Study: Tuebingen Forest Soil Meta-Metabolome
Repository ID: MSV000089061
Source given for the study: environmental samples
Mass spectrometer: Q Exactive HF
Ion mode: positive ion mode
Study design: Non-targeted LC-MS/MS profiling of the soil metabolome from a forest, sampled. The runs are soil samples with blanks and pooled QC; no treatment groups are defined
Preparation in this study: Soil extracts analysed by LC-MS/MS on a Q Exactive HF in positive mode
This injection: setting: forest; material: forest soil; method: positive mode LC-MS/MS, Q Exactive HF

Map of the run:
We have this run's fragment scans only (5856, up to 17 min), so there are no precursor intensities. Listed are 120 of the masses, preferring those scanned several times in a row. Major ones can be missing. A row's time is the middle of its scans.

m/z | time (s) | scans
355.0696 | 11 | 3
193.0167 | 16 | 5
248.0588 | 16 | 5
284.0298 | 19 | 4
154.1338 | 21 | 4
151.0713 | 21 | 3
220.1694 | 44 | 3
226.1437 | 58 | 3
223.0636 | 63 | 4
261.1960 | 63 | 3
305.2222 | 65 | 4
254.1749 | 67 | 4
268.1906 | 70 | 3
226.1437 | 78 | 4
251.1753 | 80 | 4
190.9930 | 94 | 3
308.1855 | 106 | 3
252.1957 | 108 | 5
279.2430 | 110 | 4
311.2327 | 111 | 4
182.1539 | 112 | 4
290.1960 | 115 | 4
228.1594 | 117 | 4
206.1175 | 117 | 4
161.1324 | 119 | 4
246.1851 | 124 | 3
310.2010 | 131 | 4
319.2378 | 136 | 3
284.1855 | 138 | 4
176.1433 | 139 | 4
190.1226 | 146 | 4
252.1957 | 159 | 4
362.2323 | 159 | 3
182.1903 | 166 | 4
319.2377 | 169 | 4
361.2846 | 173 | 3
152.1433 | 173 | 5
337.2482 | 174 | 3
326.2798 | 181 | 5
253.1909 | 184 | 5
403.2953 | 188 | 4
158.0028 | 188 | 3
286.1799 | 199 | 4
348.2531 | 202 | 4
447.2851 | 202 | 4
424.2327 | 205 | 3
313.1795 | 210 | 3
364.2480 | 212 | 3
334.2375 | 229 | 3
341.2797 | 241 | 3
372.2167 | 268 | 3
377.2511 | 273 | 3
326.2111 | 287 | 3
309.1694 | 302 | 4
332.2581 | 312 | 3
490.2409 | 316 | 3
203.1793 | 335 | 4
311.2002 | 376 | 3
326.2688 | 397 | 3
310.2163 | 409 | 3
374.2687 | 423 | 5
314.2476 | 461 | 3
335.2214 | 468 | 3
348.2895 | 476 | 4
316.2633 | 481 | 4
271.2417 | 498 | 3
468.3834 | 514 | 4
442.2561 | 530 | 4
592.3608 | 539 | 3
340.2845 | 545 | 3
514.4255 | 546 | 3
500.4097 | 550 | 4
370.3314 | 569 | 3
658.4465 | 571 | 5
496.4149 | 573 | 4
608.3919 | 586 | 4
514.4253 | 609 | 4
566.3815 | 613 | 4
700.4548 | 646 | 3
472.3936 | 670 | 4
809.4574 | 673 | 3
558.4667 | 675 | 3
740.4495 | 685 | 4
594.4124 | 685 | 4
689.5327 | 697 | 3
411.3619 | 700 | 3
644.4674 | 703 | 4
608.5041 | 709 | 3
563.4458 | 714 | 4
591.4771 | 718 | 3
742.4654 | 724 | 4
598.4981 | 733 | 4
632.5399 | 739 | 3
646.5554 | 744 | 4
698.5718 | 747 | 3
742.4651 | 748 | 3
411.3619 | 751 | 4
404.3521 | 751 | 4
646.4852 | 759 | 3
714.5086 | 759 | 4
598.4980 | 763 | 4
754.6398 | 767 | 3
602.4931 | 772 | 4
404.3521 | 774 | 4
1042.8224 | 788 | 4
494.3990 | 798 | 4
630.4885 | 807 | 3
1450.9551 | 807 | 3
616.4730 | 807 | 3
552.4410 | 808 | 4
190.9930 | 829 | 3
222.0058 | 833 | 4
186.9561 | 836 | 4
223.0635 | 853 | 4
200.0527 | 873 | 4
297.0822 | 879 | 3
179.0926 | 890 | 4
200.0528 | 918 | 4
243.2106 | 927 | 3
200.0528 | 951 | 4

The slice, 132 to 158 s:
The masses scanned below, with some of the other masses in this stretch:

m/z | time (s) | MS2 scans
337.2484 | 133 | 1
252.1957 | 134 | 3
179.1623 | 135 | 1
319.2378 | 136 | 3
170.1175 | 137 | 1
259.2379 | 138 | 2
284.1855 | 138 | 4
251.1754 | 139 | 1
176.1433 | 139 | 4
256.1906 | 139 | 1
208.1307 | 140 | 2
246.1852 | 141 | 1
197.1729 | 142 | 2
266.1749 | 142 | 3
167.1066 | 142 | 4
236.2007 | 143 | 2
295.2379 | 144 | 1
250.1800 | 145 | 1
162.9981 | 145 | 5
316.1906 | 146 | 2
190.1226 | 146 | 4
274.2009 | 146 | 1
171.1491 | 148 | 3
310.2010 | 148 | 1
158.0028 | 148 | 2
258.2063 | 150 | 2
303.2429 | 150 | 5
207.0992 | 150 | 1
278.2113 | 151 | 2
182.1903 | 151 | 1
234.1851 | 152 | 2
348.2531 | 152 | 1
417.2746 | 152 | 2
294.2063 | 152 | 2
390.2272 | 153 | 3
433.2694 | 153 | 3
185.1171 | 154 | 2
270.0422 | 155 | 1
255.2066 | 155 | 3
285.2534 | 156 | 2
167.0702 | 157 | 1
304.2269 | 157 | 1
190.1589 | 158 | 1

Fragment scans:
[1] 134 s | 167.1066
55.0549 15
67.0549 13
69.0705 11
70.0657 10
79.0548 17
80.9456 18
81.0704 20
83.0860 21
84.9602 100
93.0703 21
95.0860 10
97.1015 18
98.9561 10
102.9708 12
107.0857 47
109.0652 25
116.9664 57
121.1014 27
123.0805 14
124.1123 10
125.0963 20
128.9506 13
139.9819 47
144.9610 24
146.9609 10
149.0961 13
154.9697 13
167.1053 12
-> Ion C10H15O2+, likely [M+H]+ of C10H14O2; structure open.

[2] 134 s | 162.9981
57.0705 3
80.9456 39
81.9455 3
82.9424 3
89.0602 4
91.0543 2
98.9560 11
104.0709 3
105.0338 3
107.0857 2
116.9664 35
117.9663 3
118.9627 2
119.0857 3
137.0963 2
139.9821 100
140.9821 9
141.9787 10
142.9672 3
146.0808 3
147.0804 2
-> Likely inorganic or metal-containing ion.

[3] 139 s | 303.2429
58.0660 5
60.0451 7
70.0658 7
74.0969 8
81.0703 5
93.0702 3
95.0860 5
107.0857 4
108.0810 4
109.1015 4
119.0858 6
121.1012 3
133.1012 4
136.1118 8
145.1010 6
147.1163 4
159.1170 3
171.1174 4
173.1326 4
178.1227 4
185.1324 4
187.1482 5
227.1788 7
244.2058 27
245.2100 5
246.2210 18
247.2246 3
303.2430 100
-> Tentative composition C19H31N2O+. Another ion of the same compound would help confirm this.
Fragment ions:
  303.2430 = C19H31N2O+ (precursor)
  246.2210 = C17H28N+ loss of C2H3NO
  244.2058 = C17H26N+ loss of C2H5NO
  227.1788 = C17H23+ loss of C2H8N2O
  187.1482 = C14H19+
  178.1227 = C11H16NO+
  136.1118 = C9H14N+
  119.0858 = C9H11+
  109.1015 = C8H13+
  108.0810 = C7H10N+
  107.0857 = C8H11+
  95.0860 = C7H11+
  93.0702 = C7H9+
  81.0703 = C6H9+
  74.0969 = C4H12N+
  70.0658 = C4H8N+
  60.0451 = C2H6NO+
  58.0660 = C3H8N+

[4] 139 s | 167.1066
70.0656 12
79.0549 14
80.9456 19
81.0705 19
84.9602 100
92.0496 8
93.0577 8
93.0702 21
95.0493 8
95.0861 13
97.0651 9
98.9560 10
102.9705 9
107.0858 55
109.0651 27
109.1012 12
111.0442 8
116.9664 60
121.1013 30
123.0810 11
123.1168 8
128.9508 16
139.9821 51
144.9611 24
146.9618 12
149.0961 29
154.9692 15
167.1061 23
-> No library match. No formula scored well. Mass differences fit H2O to 149.0961, C2H4O2 to 107.0858. By mass alone: 149.0961 C10H13O+, 123.0810 C8H11O+, 111.0442 C6H7O2+, 109.1012 C8H13+, 109.0651 C7H9O+, 107.0858 C8H11+, 97.0651 C6H9O+, 95.0493 C6H7O+, 93.0702 C7H9+, 92.0496 C6H6N+.

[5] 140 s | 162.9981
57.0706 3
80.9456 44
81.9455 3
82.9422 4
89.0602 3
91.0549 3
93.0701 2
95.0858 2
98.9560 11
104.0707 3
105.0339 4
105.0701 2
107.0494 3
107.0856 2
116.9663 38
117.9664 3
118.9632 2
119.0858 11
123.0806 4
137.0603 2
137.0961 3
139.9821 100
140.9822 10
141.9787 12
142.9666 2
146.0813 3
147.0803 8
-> Likely inorganic or metal-containing ion.

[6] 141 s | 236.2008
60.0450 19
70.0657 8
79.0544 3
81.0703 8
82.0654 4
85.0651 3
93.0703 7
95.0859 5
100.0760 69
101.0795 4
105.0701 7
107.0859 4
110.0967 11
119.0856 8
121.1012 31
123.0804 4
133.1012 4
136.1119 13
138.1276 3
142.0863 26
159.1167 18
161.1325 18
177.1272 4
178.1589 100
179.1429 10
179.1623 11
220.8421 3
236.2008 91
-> Composition C15H26NO+; not identified further.
Fragment ions:
  236.2008 = C15H26NO+ (precursor)
  179.1429 = C12H19O+ loss of C3H7N
  178.1589 = C12H20N+ loss of C3H6O
  136.1119 = C9H14N+
  119.0856 = C9H11+
  110.0967 = C7H12N+
  107.0859 = C8H11+
  105.0701 = C8H9+
  100.0760 = C5H10NO+
  95.0859 = C7H11+
  93.0703 = C7H9+
  81.0703 = C6H9+
  70.0657 = C4H8N+
  60.0450 = C2H6NO+

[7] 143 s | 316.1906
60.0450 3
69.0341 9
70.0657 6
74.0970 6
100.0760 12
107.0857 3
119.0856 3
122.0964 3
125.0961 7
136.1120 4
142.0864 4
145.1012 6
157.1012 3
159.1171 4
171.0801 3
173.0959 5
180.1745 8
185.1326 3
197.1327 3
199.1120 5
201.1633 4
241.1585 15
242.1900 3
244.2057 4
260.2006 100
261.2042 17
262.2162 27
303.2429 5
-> Tentative composition C19H26NO3+.
Fragment ions:
  260.2006 = C17H26NO+ loss of C2O2
  241.1585 = C17H21O+ loss of C2H5NO2
  201.1633 = C15H21+
  199.1120 = C14H15O+
  180.1745 = C12H22N+
  173.0959 = C12H13O+
  136.1120 = C9H14N+
  125.0961 = C8H13O+
  100.0760 = C5H10NO+
  74.0970 = C4H12N+
  70.0657 = C4H8N+
  69.0341 = C4H5O+

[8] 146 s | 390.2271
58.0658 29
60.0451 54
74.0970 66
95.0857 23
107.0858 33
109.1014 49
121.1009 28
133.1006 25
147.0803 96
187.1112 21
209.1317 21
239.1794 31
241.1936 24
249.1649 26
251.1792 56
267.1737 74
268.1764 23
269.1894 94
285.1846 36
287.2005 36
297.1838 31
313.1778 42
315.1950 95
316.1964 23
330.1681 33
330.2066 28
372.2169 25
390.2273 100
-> Composition C22H32NO5+; not identified further.
Fragment ions:
  390.2273 = C22H32NO5+ (precursor)
  372.2169 = C22H30NO4+ loss of H2O
  330.2066 = C20H28NO3+ loss of C2H4O2
  315.1950 = C20H27O3+ loss of C2H5NO2
  287.2005 = C19H27O2+
  285.1846 = C19H25O2+
  269.1894 = C19H25O+
  267.1737 = C19H23O+
  251.1792 = C19H23+
  249.1649 = C19H21+
  239.1794 = C18H23+
  209.1317 = C16H17+
  187.1112 = C13H15O+
  147.0803 = C10H11O+
  109.1014 = C8H13+
  107.0858 = C8H11+
  95.0857 = C7H11+
  74.0970 = C4H12N+
  60.0451 = C2H6NO+
  58.0658 = C3H8N+

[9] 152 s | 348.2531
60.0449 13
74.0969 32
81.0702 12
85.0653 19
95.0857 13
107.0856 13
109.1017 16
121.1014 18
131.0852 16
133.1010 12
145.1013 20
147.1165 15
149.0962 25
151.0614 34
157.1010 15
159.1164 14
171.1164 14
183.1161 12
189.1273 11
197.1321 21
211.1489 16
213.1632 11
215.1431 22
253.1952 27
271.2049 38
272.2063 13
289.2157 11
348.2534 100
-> Composition C21H34NO3+; not identified further.
Fragment ions:
  348.2534 = C21H34NO3+ (precursor)
  289.2157 = C19H29O2+ loss of C2H5NO
  253.1952 = C19H25+
  215.1431 = C15H19O+
  213.1632 = C16H21+
  189.1273 = C13H17O+
  183.1161 = C14H15+
  149.0962 = C10H13O+
  109.1017 = C8H13+
  107.0856 = C8H11+
  95.0857 = C7H11+
  85.0653 = C5H9O+
  81.0702 = C6H9+

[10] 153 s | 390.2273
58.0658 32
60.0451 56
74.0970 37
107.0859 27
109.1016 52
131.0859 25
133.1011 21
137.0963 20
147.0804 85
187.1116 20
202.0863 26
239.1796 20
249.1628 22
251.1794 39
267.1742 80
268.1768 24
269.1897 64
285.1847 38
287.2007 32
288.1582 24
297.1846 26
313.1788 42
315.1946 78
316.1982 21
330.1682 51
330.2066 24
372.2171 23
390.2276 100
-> Composition C22H32NO5+; not identified further.
Fragment ions:
  390.2276 = C22H32NO5+ (precursor)
  372.2171 = C22H30NO4+ loss of H2O
  330.2066 = C20H28NO3+ loss of C2H4O2
  297.1846 = C20H25O2+ loss of C2H7NO3
  287.2007 = C19H27O2+
  285.1847 = C19H25O2+
  269.1897 = C19H25O+
  267.1742 = C19H23O+
  251.1794 = C19H23+
  239.1796 = C18H23+
  202.0863 = C12H12NO2+
  187.1116 = C13H15O+
  147.0804 = C10H11O+
  137.0963 = C9H13O+
  109.1016 = C8H13+
  107.0859 = C8H11+
  74.0970 = C4H12N+
  60.0451 = C2H6NO+
  58.0658 = C3H8N+

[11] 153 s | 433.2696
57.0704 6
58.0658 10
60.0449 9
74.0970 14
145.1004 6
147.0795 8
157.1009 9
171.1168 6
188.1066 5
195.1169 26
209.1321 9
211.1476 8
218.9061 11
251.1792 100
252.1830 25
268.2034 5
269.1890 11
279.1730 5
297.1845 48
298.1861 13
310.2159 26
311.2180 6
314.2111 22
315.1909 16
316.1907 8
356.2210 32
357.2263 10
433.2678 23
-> Tentative composition C24H37N2O5+. Another ion of the same compound would help confirm this.
Fragment ions:
  433.2678 = C24H37N2O5+ (precursor)
  316.1907 = C19H26NO3+
  315.1909 = C15H27N2O5+
  314.2111 = C20H28NO2+
  310.2159 = C21H28NO+
  297.1845 = C20H25O2+
  251.1792 = C19H23+
  211.1476 = C16H19+
  209.1321 = C16H17+
  195.1169 = C15H15+
  188.1066 = C12H14NO+
  74.0970 = C4H12N+
  60.0449 = C2H6NO+
  58.0658 = C3H8N+
  57.0704 = C4H9+

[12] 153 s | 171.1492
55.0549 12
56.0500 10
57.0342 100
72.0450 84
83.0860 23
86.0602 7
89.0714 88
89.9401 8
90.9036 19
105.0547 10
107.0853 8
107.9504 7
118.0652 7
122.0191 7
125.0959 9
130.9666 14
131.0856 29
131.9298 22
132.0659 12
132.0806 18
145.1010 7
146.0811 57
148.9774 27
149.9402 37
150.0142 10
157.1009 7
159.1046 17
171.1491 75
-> Ion C9H19N2O+, likely [M+H]+ of C9H18N2O; structure open.
Fragment ions:
  171.1491 = C9H19N2O+ (precursor)
  125.0959 = C8H13O+ loss of CH6N2
  107.0853 = C8H11+
  89.0714 = C3H9N2O+ loss of C6H10
  86.0602 = C4H8NO+ loss of C5H11N
  83.0860 = C6H11+ loss of C3H8N2O
  72.0450 = C3H6NO+ loss of C6H13N
  57.0342 = C3H5O+
  56.0500 = C3H6N+
  55.0549 = C4H7+

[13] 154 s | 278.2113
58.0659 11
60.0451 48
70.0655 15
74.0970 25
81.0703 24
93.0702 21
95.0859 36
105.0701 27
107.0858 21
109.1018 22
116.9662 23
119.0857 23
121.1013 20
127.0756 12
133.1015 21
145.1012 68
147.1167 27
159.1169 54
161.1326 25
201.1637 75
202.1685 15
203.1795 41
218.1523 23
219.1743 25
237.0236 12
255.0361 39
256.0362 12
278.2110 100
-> Composition C17H28NO2+; not identified further.
Fragment ions:
  278.2110 = C17H28NO2+ (precursor)
  219.1743 = C15H23O+ loss of C2H5NO
  203.1795 = C15H23+ loss of C2H5NO2
  201.1637 = C15H21+ loss of C2H7NO2
  127.0756 = C7H11O2+
  119.0857 = C9H11+
  109.1018 = C8H13+
  107.0858 = C8H11+
  105.0701 = C8H9+
  95.0859 = C7H11+
  93.0702 = C7H9+
  81.0703 = C6H9+
  74.0970 = C4H12N+
  70.0655 = C4H8N+
  60.0451 = C2H6NO+
  58.0659 = C3H8N+

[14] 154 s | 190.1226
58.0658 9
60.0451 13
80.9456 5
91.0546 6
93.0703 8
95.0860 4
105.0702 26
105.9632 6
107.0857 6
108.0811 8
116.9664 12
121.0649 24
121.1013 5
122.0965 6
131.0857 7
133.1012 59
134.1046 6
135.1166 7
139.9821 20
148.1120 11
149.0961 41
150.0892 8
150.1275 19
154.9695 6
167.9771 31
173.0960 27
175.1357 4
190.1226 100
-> Composition C12H16NO+; not identified further.
Fragment ions:
  190.1226 = C12H16NO+ (precursor)
  173.0960 = C12H13O+ loss of NH3
  149.0961 = C10H13O+ loss of C2H3N
  148.1120 = C10H14N+ loss of C2H2O
  122.0965 = C8H12N+ loss of C4H4O
  121.0649 = C8H9O+ loss of C4H7N
  108.0811 = C7H10N+ loss of C5H6O
  107.0857 = C8H11+ loss of C4H5NO
  105.0702 = C8H9+ loss of C4H7NO
  95.0860 = C7H11+ loss of C5H5NO
  93.0703 = C7H9+ loss of C5H7NO
  91.0546 = C7H7+ loss of C5H9NO
  60.0451 = C2H6NO+
  58.0658 = C3H8N+

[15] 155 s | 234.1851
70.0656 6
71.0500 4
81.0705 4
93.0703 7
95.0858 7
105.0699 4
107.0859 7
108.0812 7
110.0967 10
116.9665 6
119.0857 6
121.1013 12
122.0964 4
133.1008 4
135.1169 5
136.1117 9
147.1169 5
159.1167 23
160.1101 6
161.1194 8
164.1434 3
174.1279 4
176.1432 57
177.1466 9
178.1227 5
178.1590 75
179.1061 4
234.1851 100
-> Composition C15H24NO+; not identified further.
Fragment ions:
  234.1851 = C15H24NO+ (precursor)
  178.1590 = C12H20N+ loss of C3H4O
  178.1227 = C11H16NO+ loss of C4H8
  176.1432 = C12H18N+ loss of C3H6O
  174.1279 = C12H16N+ loss of C3H8O
  164.1434 = C11H18N+ loss of C4H6O
  136.1117 = C9H14N+ loss of C6H10O
  122.0964 = C8H12N+
  119.0857 = C9H11+
  110.0967 = C7H12N+
  108.0812 = C7H10N+
  107.0859 = C8H11+
  105.0699 = C8H9+
  95.0858 = C7H11+
  93.0703 = C7H9+
  81.0705 = C6H9+
  71.0500 = C4H7O+
  70.0656 = C4H8N+

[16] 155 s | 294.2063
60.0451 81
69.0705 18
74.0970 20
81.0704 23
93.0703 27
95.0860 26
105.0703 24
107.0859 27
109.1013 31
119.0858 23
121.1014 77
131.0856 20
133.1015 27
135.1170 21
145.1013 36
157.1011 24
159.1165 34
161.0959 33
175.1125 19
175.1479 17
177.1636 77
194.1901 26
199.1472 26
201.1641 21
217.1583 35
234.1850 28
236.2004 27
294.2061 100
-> Composition C17H28NO3+; not identified further.
Fragment ions:
  294.2061 = C17H28NO3+ (precursor)
  236.2004 = C15H26NO+ loss of C2H2O2
  234.1850 = C15H24NO+ loss of C2H4O2
  217.1583 = C15H21O+ loss of C2H7NO2
  201.1641 = C15H21+ loss of C2H7NO3
  194.1901 = C13H24N+
  177.1636 = C13H21+
  175.1479 = C13H19+
  175.1125 = C12H15O+
  161.0959 = C11H13O+
  119.0858 = C9H11+
  109.1013 = C8H13+
  107.0859 = C8H11+
  105.0703 = C8H9+
  95.0860 = C7H11+
  93.0703 = C7H9+
  81.0704 = C6H9+
  74.0970 = C4H12N+
  69.0705 = C5H9+
  60.0451 = C2H6NO+

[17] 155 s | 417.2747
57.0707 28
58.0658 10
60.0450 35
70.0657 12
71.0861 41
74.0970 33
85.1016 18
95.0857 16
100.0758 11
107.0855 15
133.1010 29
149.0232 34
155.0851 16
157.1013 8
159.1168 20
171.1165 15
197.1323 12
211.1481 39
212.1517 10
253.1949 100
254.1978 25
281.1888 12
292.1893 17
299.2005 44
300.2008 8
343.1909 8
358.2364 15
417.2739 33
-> Composition C24H37N2O4+; not identified further. Another ion of the same compound would help confirm this.
Fragment ions:
  417.2739 = C24H37N2O4+ (precursor)
  343.1909 = C21H27O4+ loss of C3H10N2
  299.2005 = C20H27O2+
  253.1949 = C19H25+
  211.1481 = C16H19+
  197.1323 = C15H17+
  155.0851 = C12H11+
  149.0232 = C8H5O3+
  107.0855 = C8H11+
  100.0758 = C5H10NO+
  95.0857 = C7H11+
  85.1016 = C6H13+
  74.0970 = C4H12N+
  71.0861 = C5H11+
  70.0657 = C4H8N+
  60.0450 = C2H6NO+
  58.0658 = C3H8N+
  57.0707 = C4H9+

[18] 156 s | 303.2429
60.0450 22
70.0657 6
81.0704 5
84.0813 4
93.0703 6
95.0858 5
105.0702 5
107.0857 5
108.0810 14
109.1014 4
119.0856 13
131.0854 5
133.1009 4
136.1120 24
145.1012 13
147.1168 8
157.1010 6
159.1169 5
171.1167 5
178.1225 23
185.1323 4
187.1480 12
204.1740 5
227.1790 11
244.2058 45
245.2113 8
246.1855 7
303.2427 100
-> The ion is best explained as C19H31N2O+.
Fragment ions:
  303.2427 = C19H31N2O+ (precursor)
  246.1855 = C16H24NO+ loss of C3H7N
  244.2058 = C17H26N+ loss of C2H5NO
  227.1790 = C17H23+ loss of C2H8N2O
  204.1740 = C14H22N+ loss of C5H9NO
  187.1480 = C14H19+
  178.1225 = C11H16NO+
  136.1120 = C9H14N+
  119.0856 = C9H11+
  109.1014 = C8H13+
  108.0810 = C7H10N+
  107.0857 = C8H11+
  105.0702 = C8H9+
  95.0858 = C7H11+
  93.0703 = C7H9+
  84.0813 = C5H10N+
  81.0704 = C6H9+
  70.0657 = C4H8N+
  60.0450 = C2H6NO+

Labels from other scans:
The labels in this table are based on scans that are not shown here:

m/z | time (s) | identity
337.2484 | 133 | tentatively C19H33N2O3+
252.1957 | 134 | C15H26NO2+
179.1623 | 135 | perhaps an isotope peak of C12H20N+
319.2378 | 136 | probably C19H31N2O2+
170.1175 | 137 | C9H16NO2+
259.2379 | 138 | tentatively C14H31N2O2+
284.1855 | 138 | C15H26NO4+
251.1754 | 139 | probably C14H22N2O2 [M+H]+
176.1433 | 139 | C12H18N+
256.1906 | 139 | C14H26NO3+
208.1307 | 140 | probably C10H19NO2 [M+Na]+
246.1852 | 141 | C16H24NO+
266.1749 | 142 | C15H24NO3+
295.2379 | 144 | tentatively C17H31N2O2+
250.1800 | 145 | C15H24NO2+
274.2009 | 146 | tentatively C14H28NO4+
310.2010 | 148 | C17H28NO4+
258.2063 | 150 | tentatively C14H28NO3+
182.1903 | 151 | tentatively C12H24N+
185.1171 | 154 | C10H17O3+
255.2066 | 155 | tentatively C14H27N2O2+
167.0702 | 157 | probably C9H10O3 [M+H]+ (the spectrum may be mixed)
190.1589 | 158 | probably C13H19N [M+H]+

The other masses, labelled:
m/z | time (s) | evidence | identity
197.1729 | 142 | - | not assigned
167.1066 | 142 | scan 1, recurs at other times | probably C10H14O2 [M+H]+ (perhaps background, or a peak's tail)
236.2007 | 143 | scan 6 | C15H26NO+
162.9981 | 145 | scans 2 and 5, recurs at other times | probably an inorganic or metal-containing ion (perhaps background, or a peak's tail)
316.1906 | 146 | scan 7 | tentatively C19H26NO3+
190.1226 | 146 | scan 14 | C12H16NO+
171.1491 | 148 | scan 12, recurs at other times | probably C9H18N2O [M+H]+ (perhaps background, or a peak's tail)
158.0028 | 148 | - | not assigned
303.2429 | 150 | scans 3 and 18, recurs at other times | tentatively C19H31N2O+ (perhaps background, or a peak's tail)
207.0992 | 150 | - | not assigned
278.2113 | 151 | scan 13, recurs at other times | C17H28NO2+ (perhaps background, or a peak's tail)
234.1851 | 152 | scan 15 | C15H24NO+
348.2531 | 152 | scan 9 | C21H34NO3+
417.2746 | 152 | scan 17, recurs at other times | probably C24H37N2O4+ (perhaps background, or a peak's tail)
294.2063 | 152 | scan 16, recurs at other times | C17H28NO3+ (perhaps background, or a peak's tail)
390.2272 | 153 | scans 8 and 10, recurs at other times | C22H32NO5+ (perhaps background, or a peak's tail)
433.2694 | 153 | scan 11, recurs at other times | tentatively C24H37N2O5+ (perhaps background, or a peak's tail)
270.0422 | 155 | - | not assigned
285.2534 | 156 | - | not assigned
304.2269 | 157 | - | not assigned